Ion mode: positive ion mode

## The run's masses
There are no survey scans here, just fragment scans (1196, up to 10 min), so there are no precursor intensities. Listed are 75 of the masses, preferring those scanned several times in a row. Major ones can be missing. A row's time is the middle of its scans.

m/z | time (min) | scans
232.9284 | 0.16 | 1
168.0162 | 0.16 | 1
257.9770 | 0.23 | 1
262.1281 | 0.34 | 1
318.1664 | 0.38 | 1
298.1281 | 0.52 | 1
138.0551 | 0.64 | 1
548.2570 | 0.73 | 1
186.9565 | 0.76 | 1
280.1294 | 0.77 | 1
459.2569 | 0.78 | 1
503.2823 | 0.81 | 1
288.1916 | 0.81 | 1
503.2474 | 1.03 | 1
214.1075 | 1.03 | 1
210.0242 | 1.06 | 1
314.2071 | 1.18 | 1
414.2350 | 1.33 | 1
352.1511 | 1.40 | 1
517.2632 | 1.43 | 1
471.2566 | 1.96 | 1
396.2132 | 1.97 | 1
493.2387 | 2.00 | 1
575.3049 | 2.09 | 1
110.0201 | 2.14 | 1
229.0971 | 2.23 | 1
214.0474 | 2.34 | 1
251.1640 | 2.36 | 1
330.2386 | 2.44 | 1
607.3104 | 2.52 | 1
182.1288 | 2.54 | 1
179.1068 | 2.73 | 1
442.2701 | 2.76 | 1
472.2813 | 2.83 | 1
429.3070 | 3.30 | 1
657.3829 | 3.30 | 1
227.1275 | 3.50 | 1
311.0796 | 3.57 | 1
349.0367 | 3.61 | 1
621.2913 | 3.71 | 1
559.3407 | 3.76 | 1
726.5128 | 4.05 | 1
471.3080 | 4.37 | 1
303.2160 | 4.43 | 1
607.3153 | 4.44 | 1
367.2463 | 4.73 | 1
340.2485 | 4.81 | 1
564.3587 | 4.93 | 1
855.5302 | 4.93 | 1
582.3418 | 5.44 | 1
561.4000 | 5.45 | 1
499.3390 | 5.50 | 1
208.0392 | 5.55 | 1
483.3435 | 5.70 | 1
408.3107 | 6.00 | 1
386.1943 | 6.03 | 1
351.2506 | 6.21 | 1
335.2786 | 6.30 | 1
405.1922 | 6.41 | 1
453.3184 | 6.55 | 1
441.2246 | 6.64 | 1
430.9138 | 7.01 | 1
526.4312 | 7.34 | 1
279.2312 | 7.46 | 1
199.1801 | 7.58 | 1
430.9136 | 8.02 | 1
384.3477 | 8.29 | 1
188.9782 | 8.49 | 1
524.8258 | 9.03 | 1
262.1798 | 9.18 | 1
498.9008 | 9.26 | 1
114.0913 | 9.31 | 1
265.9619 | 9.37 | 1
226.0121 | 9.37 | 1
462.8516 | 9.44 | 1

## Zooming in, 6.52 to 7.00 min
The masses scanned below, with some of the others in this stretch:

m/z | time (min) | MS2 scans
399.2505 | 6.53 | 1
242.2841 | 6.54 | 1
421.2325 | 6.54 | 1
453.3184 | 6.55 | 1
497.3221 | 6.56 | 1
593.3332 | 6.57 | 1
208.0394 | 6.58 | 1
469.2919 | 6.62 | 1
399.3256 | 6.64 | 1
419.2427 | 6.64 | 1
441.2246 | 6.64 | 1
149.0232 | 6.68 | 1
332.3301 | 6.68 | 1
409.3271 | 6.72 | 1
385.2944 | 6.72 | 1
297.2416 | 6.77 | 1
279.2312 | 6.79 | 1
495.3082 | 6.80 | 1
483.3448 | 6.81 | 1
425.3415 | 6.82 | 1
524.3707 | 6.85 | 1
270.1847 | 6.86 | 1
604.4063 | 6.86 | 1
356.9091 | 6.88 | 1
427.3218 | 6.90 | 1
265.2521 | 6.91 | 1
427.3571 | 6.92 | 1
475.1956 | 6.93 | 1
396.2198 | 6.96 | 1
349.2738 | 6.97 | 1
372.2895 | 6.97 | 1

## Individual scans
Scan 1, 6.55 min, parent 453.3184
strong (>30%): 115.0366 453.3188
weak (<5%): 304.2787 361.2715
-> The ion is C24H46NaO6+. (p = 0.92).
Assigned peaks: m/z 453.3188 C24H46NaO6+ precursor; m/z 361.2715 C21H38NaO3+; m/z 115.0366 C3H8NaO3+

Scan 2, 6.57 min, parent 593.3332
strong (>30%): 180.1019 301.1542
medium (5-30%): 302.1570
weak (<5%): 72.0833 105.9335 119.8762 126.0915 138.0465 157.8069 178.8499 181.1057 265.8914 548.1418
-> The ion is C33H45N4O6+. (p = 1.00). Class: Tetrapyrroles and derivatives.
Assigned peaks: m/z 301.1542 C17H21N2O3+; m/z 180.1019 C10H14NO2+

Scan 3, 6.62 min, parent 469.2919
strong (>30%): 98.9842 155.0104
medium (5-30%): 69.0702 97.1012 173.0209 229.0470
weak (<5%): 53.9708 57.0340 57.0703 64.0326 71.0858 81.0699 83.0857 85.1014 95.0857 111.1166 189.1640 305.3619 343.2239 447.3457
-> [M+H]+ of LPG O-16:1, C22H45O8P. (p = 0.93).
Assigned peaks: m/z 229.0470 C6H14O7P+; m/z 173.0209 C3H10O6P+; m/z 155.0104 C3H8O5P+; m/z 98.9842 H4O4P+; m/z 97.1012 C7H13+; m/z 69.0702 C5H9+

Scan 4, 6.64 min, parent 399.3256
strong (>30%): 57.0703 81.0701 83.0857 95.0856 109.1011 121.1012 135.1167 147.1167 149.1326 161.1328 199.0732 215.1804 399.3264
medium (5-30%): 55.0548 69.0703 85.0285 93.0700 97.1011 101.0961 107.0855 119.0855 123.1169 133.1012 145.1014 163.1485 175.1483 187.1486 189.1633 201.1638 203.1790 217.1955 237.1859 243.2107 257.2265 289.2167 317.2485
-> Ion C27H43O2+, likely [M+H-2H2O]+ of C27H46O4; structure open. (p = 0.73). Class: Steroids and steroid derivatives.
Structure candidates, most likely first: 3beta,7beta-Dihydroxy-5beta-cholestan-26-oic acid, CC(CCCC(C)C1CCC2C3C(O)CC4CC(O)CCC4(C)C3CCC12C)C(=O)O as [M+H-2H2O]+ (0.21); 3-hydroxy-5-cholestenoic acid, CC(CCCC(C)C1CCC2C3CC=C4CC(O)CCC4(C)C3CCC12C)C(=O)O as [M+H-H2O]+ (0.20); not listed (0.59)
Assigned peaks: m/z 399.3264 C27H43O2+ precursor; m/z 317.2485 C21H33O2+; m/z 289.2167 C19H29O2+; m/z 257.2265 C19H29+; m/z 243.2107 C18H27+; m/z 237.1859 C15H25O2+; m/z 217.1955 C16H25+; m/z 215.1804 C16H23+; m/z 203.1790 C15H23+; m/z 201.1638 C15H21+; m/z 189.1633 C14H21+; m/z 187.1486 C14H19+; m/z 175.1483 C13H19+; m/z 163.1485 C12H19+; m/z 161.1328 C12H17+; m/z 149.1326 C11H17+; m/z 147.1167 C11H15+; m/z 145.1014 C11H13+; m/z 135.1167 C10H15+; m/z 133.1012 C10H13+; m/z 123.1169 C9H15+; m/z 121.1012 C9H13+; m/z 119.0855 C9H11+; m/z 109.1011 C8H13+; m/z 107.0855 C8H11+; m/z 101.0961 C6H13O+; m/z 97.1011 C7H13+; m/z 95.0856 C7H11+; m/z 93.0700 C7H9+; m/z 85.0285 C4H5O2+; m/z 83.0857 C6H11+; m/z 81.0701 C6H9+; m/z 69.0703 C5H9+; m/z 57.0703 C4H9+; m/z 55.0548 C4H7+

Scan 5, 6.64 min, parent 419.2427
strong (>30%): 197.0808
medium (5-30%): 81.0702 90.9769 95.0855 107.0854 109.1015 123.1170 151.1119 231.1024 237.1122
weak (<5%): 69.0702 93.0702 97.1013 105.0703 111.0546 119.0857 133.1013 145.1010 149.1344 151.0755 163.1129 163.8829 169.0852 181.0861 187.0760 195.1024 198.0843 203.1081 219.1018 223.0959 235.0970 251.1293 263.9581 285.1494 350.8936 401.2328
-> The ion is C24H35O6+. (p = 0.99). Class: Prenol lipids.
Assigned peaks: m/z 237.1122 C13H17O4+; m/z 231.1024 C14H15O3+; m/z 197.0808 C10H13O4+; m/z 181.0861 C10H13O3+; m/z 151.1119 C10H15O+; m/z 123.1170 C9H15+; m/z 109.1015 C8H13+; m/z 107.0854 C8H11+; m/z 95.0855 C7H11+; m/z 81.0702 C6H9+

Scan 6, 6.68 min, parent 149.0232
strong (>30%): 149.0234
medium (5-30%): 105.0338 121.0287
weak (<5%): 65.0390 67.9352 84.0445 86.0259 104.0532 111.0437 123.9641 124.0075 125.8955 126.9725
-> The ion is C8H5O3+. (p = 1.00).
Assigned peaks: m/z 149.0234 C8H5O3+ precursor; m/z 121.0287 C7H5O2+; m/z 105.0338 C7H5O+; m/z 65.0390 C5H5+

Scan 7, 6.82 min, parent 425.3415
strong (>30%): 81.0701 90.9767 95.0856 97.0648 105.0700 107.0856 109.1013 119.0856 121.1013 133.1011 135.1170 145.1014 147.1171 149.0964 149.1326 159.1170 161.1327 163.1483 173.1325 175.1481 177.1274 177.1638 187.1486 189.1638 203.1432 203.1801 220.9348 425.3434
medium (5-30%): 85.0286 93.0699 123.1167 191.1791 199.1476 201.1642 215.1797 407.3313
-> The ion is C29H45O2+. (p = 1.00).
Assigned peaks: m/z 425.3434 C29H45O2+ precursor; m/z 407.3313 C29H43O+; m/z 215.1797 C16H23+; m/z 203.1801 C15H23+; m/z 203.1432 C14H19O+; m/z 201.1642 C15H21+; m/z 199.1476 C15H19+; m/z 191.1791 C14H23+; m/z 189.1638 C14H21+; m/z 187.1486 C14H19+; m/z 177.1638 C13H21+; m/z 177.1274 C12H17O+; m/z 175.1481 C13H19+; m/z 173.1325 C13H17+; m/z 163.1483 C12H19+; m/z 161.1327 C12H17+; m/z 159.1170 C12H15+; m/z 149.1326 C11H17+; m/z 149.0964 C10H13O+; m/z 147.1171 C11H15+; m/z 145.1014 C11H13+; m/z 135.1170 C10H15+; m/z 133.1011 C10H13+; m/z 123.1167 C9H15+; m/z 121.1013 C9H13+; m/z 119.0856 C9H11+; m/z 109.1013 C8H13+; m/z 107.0856 C8H11+; m/z 105.0700 C8H9+; m/z 97.0648 C6H9O+; m/z 95.0856 C7H11+; m/z 93.0699 C7H9+; m/z 85.0286 C4H5O2+; m/z 81.0701 C6H9+

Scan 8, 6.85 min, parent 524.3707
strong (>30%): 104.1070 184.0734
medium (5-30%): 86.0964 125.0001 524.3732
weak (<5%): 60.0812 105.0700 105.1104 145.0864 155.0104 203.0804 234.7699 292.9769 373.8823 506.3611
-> Lipid: LPC 18:0 (C26H54NO7P, [M+H]+). Branching and the place of the chain on the backbone are not determined.
Assigned peaks: m/z 524.3732 C26H55NO7P+ precursor; m/z 184.0734 C5H15NO4P+; m/z 125.0001 C2H6O4P+; m/z 104.1070 C5H14NO+; m/z 86.0964 C5H12N+

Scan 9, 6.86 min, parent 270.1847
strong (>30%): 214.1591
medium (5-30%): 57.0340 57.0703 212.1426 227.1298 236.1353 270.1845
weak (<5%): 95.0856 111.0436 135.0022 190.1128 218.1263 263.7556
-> Ion C18H24NO+, likely [M+H]+ of C18H23NO; structure open. (p = 0.90).
Assigned peaks: m/z 270.1845 C18H24NO+ precursor; m/z 227.1298 C15H17NO+•; m/z 214.1591 C15H20N+; m/z 212.1426 C15H18N+; m/z 95.0856 C7H11+; m/z 57.0703 C4H9+; m/z 57.0340 C3H5O+

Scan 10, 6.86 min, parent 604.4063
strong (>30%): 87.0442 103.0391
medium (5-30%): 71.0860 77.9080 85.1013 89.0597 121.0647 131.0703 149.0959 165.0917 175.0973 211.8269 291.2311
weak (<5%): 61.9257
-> Ion C31H58NO10+, likely [M+NH4]+ of C31H54O10; structure open. (p = 0.96). Class: Phenol ethers.
Structure candidates for C31H54O10 [M+NH4]+, most likely first: CCCCCCCCCc1ccc(OCCOCCOCCOCCOCCOCCOCCOCC(=O)O)cc1 (0.50); CCC(C)CCC(CC)c1ccc(OCCOCCOCCOCCOCCOCCOCCOCC(=O)O)cc1 (0.07); not listed (0.43)
Assigned peaks: m/z 291.2311 C19H31O2+; m/z 175.0973 C8H15O4+; m/z 165.0917 C10H13O2+; m/z 149.0959 C10H13O+; m/z 131.0703 C6H11O3+; m/z 121.0647 C8H9O+; m/z 103.0391 C4H7O3+; m/z 89.0597 C4H9O2+; m/z 87.0442 C4H7O2+; m/z 85.1013 C6H13+; m/z 71.0860 C5H11+

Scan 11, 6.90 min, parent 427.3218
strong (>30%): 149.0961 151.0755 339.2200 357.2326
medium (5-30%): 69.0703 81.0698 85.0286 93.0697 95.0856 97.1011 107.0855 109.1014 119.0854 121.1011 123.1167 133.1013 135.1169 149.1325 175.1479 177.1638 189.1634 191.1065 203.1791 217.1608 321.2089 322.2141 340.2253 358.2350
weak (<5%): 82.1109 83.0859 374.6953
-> The ion is C28H43O3+. (p = 0.97). Class: Prenol lipids.
Assigned peaks: m/z 203.1791 C15H23+; m/z 191.1065 C12H15O2+; m/z 189.1634 C14H21+; m/z 177.1638 C13H21+; m/z 175.1479 C13H19+; m/z 151.0755 C9H11O2+; m/z 149.1325 C11H17+; m/z 149.0961 C10H13O+; m/z 135.1169 C10H15+; m/z 133.1013 C10H13+; m/z 123.1167 C9H15+; m/z 121.1011 C9H13+; m/z 119.0854 C9H11+; m/z 109.1014 C8H13+; m/z 107.0855 C8H11+; m/z 97.1011 C7H13+; m/z 95.0856 C7H11+; m/z 93.0697 C7H9+; m/z 85.0286 C4H5O2+; m/z 83.0859 C6H11+; m/z 81.0698 C6H9+; m/z 69.0703 C5H9+

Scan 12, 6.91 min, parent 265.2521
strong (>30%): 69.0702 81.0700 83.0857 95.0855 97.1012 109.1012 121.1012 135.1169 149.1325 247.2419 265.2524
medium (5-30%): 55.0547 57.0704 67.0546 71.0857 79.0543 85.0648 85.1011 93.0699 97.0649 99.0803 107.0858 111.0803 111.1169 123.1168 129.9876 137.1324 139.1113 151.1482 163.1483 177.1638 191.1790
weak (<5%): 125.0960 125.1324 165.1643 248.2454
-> The ion is C18H33O+. (p = 1.00). Class: Fatty Acyls.
Assigned peaks: m/z 265.2524 C18H33O+ precursor; m/z 247.2419 C18H31+; m/z 191.1790 C14H23+; m/z 177.1638 C13H21+; m/z 165.1643 C12H21+; m/z 163.1483 C12H19+; m/z 151.1482 C11H19+; m/z 149.1325 C11H17+; m/z 139.1113 C9H15O+; m/z 137.1324 C10H17+; m/z 135.1169 C10H15+; m/z 125.1324 C9H17+; m/z 125.0960 C8H13O+; m/z 123.1168 C9H15+; m/z 121.1012 C9H13+; m/z 111.1169 C8H15+; m/z 111.0803 C7H11O+; m/z 109.1012 C8H13+; m/z 107.0858 C8H11+; m/z 99.0803 C6H11O+; m/z 97.1012 C7H13+; m/z 97.0649 C6H9O+; m/z 95.0855 C7H11+; m/z 93.0699 C7H9+; m/z 85.1011 C6H13+; m/z 85.0648 C5H9O+; m/z 83.0857 C6H11+; m/z 81.0700 C6H9+; m/z 79.0543 C6H7+; m/z 71.0857 C5H11+; m/z 69.0702 C5H9+; m/z 67.0546 C5H7+; m/z 57.0704 C4H9+; m/z 55.0547 C4H7+

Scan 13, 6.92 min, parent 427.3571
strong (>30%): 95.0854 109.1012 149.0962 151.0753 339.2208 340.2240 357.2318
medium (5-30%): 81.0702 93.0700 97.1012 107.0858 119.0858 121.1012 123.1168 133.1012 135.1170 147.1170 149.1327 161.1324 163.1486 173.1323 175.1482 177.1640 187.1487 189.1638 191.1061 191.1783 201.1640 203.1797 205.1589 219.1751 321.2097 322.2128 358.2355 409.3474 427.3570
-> The ion is C29H47O2+. (p = 0.99).
Assigned peaks: m/z 427.3570 C29H47O2+ precursor; m/z 409.3474 C29H45O+; m/z 219.1751 C15H23O+; m/z 205.1589 C14H21O+; m/z 203.1797 C15H23+; m/z 201.1640 C15H21+; m/z 191.1061 C12H15O2+; m/z 189.1638 C14H21+; m/z 187.1487 C14H19+; m/z 177.1640 C13H21+; m/z 175.1482 C13H19+; m/z 173.1323 C13H17+; m/z 163.1486 C12H19+; m/z 161.1324 C12H17+; m/z 151.0753 C9H11O2+; m/z 149.1327 C11H17+; m/z 149.0962 C10H13O+; m/z 147.1170 C11H15+; m/z 135.1170 C10H15+; m/z 133.1012 C10H13+; m/z 123.1168 C9H15+; m/z 121.1012 C9H13+; m/z 119.0858 C9H11+; m/z 109.1012 C8H13+; m/z 107.0858 C8H11+; m/z 97.1012 C7H13+; m/z 95.0854 C7H11+; m/z 93.0700 C7H9+; m/z 81.0702 C6H9+

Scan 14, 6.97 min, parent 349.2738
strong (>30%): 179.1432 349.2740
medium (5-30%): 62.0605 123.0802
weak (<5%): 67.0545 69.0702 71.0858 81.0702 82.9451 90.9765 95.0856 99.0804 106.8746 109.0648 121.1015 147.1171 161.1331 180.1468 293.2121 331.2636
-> The ion is C22H37O3+. (p = 0.99).
Assigned peaks: m/z 349.2740 C22H37O3+ precursor; m/z 293.2121 C18H29O3+; m/z 179.1432 C12H19O+; m/z 123.0802 C8H11O+; m/z 95.0856 C7H11+

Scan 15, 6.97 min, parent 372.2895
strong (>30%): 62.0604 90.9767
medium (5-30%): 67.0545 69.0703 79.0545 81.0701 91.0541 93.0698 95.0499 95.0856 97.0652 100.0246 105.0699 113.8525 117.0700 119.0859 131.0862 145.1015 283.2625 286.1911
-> [M+H]+ of NAE 22:6, C24H37NO2 (rule-based lipid annotation). The chain is known only by its carbons and double bonds.
Assigned peaks: m/z 283.2625 C18H35O2+; m/z 145.1015 C11H13+; m/z 131.0862 C10H11+; m/z 119.0859 C9H11+; m/z 117.0700 C9H9+; m/z 105.0699 C8H9+; m/z 97.0652 C6H9O+; m/z 95.0856 C7H11+; m/z 95.0499 C6H7O+; m/z 93.0698 C7H9+; m/z 91.0541 C7H7+; m/z 81.0701 C6H9+; m/z 79.0545 C6H7+; m/z 69.0703 C5H9+; m/z 67.0545 C5H7+; m/z 62.0604 C2H8NO+

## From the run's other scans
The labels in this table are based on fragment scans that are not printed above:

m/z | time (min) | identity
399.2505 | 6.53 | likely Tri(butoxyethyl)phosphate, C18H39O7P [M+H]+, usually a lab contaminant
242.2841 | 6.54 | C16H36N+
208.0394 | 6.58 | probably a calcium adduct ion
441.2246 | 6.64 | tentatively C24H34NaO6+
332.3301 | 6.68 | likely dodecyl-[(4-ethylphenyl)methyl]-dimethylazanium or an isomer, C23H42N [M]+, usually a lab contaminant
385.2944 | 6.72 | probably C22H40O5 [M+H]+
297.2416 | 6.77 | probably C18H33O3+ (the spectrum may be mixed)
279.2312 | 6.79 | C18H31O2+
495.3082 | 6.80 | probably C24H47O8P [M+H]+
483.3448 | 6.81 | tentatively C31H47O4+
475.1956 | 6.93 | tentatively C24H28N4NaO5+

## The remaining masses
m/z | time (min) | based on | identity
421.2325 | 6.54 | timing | probably [M+Na]+ of the molecule that gives 399.2505 (likely Tri(butoxyethyl)phosphate), usually a lab contaminant
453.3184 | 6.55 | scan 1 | C24H46NaO6+
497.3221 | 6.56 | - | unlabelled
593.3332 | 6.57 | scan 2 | C33H45N4O6+
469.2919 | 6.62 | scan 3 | LPG O-16:1, C22H45O8P [M+H]+
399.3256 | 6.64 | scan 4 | probably C27H46O4 [M+H-2H2O]+
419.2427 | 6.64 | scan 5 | C24H35O6+
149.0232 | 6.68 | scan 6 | C8H5O3+
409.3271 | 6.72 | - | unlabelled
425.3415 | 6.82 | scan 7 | C29H45O2+
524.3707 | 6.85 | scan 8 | LPC 18:0, C26H54NO7P [M+H]+
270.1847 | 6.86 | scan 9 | probably C18H23NO [M+H]+
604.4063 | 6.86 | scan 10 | probably C31H54O10 [M+NH4]+
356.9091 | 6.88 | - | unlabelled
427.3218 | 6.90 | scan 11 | C28H43O3+
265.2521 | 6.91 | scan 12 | C18H33O+
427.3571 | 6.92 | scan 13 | C29H47O2+
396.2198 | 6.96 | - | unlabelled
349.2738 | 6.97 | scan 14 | C22H37O3+
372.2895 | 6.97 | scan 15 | NAE 22:6, C24H37NO2 [M+H]+

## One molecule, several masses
- At 6.53 min, 2 masses probably come from one molecule, likely Tri(butoxyethyl)phosphate (C18H39O7P), usually a lab contaminant: 399.2505 [M+H]+ and 421.2325 [M+Na]+.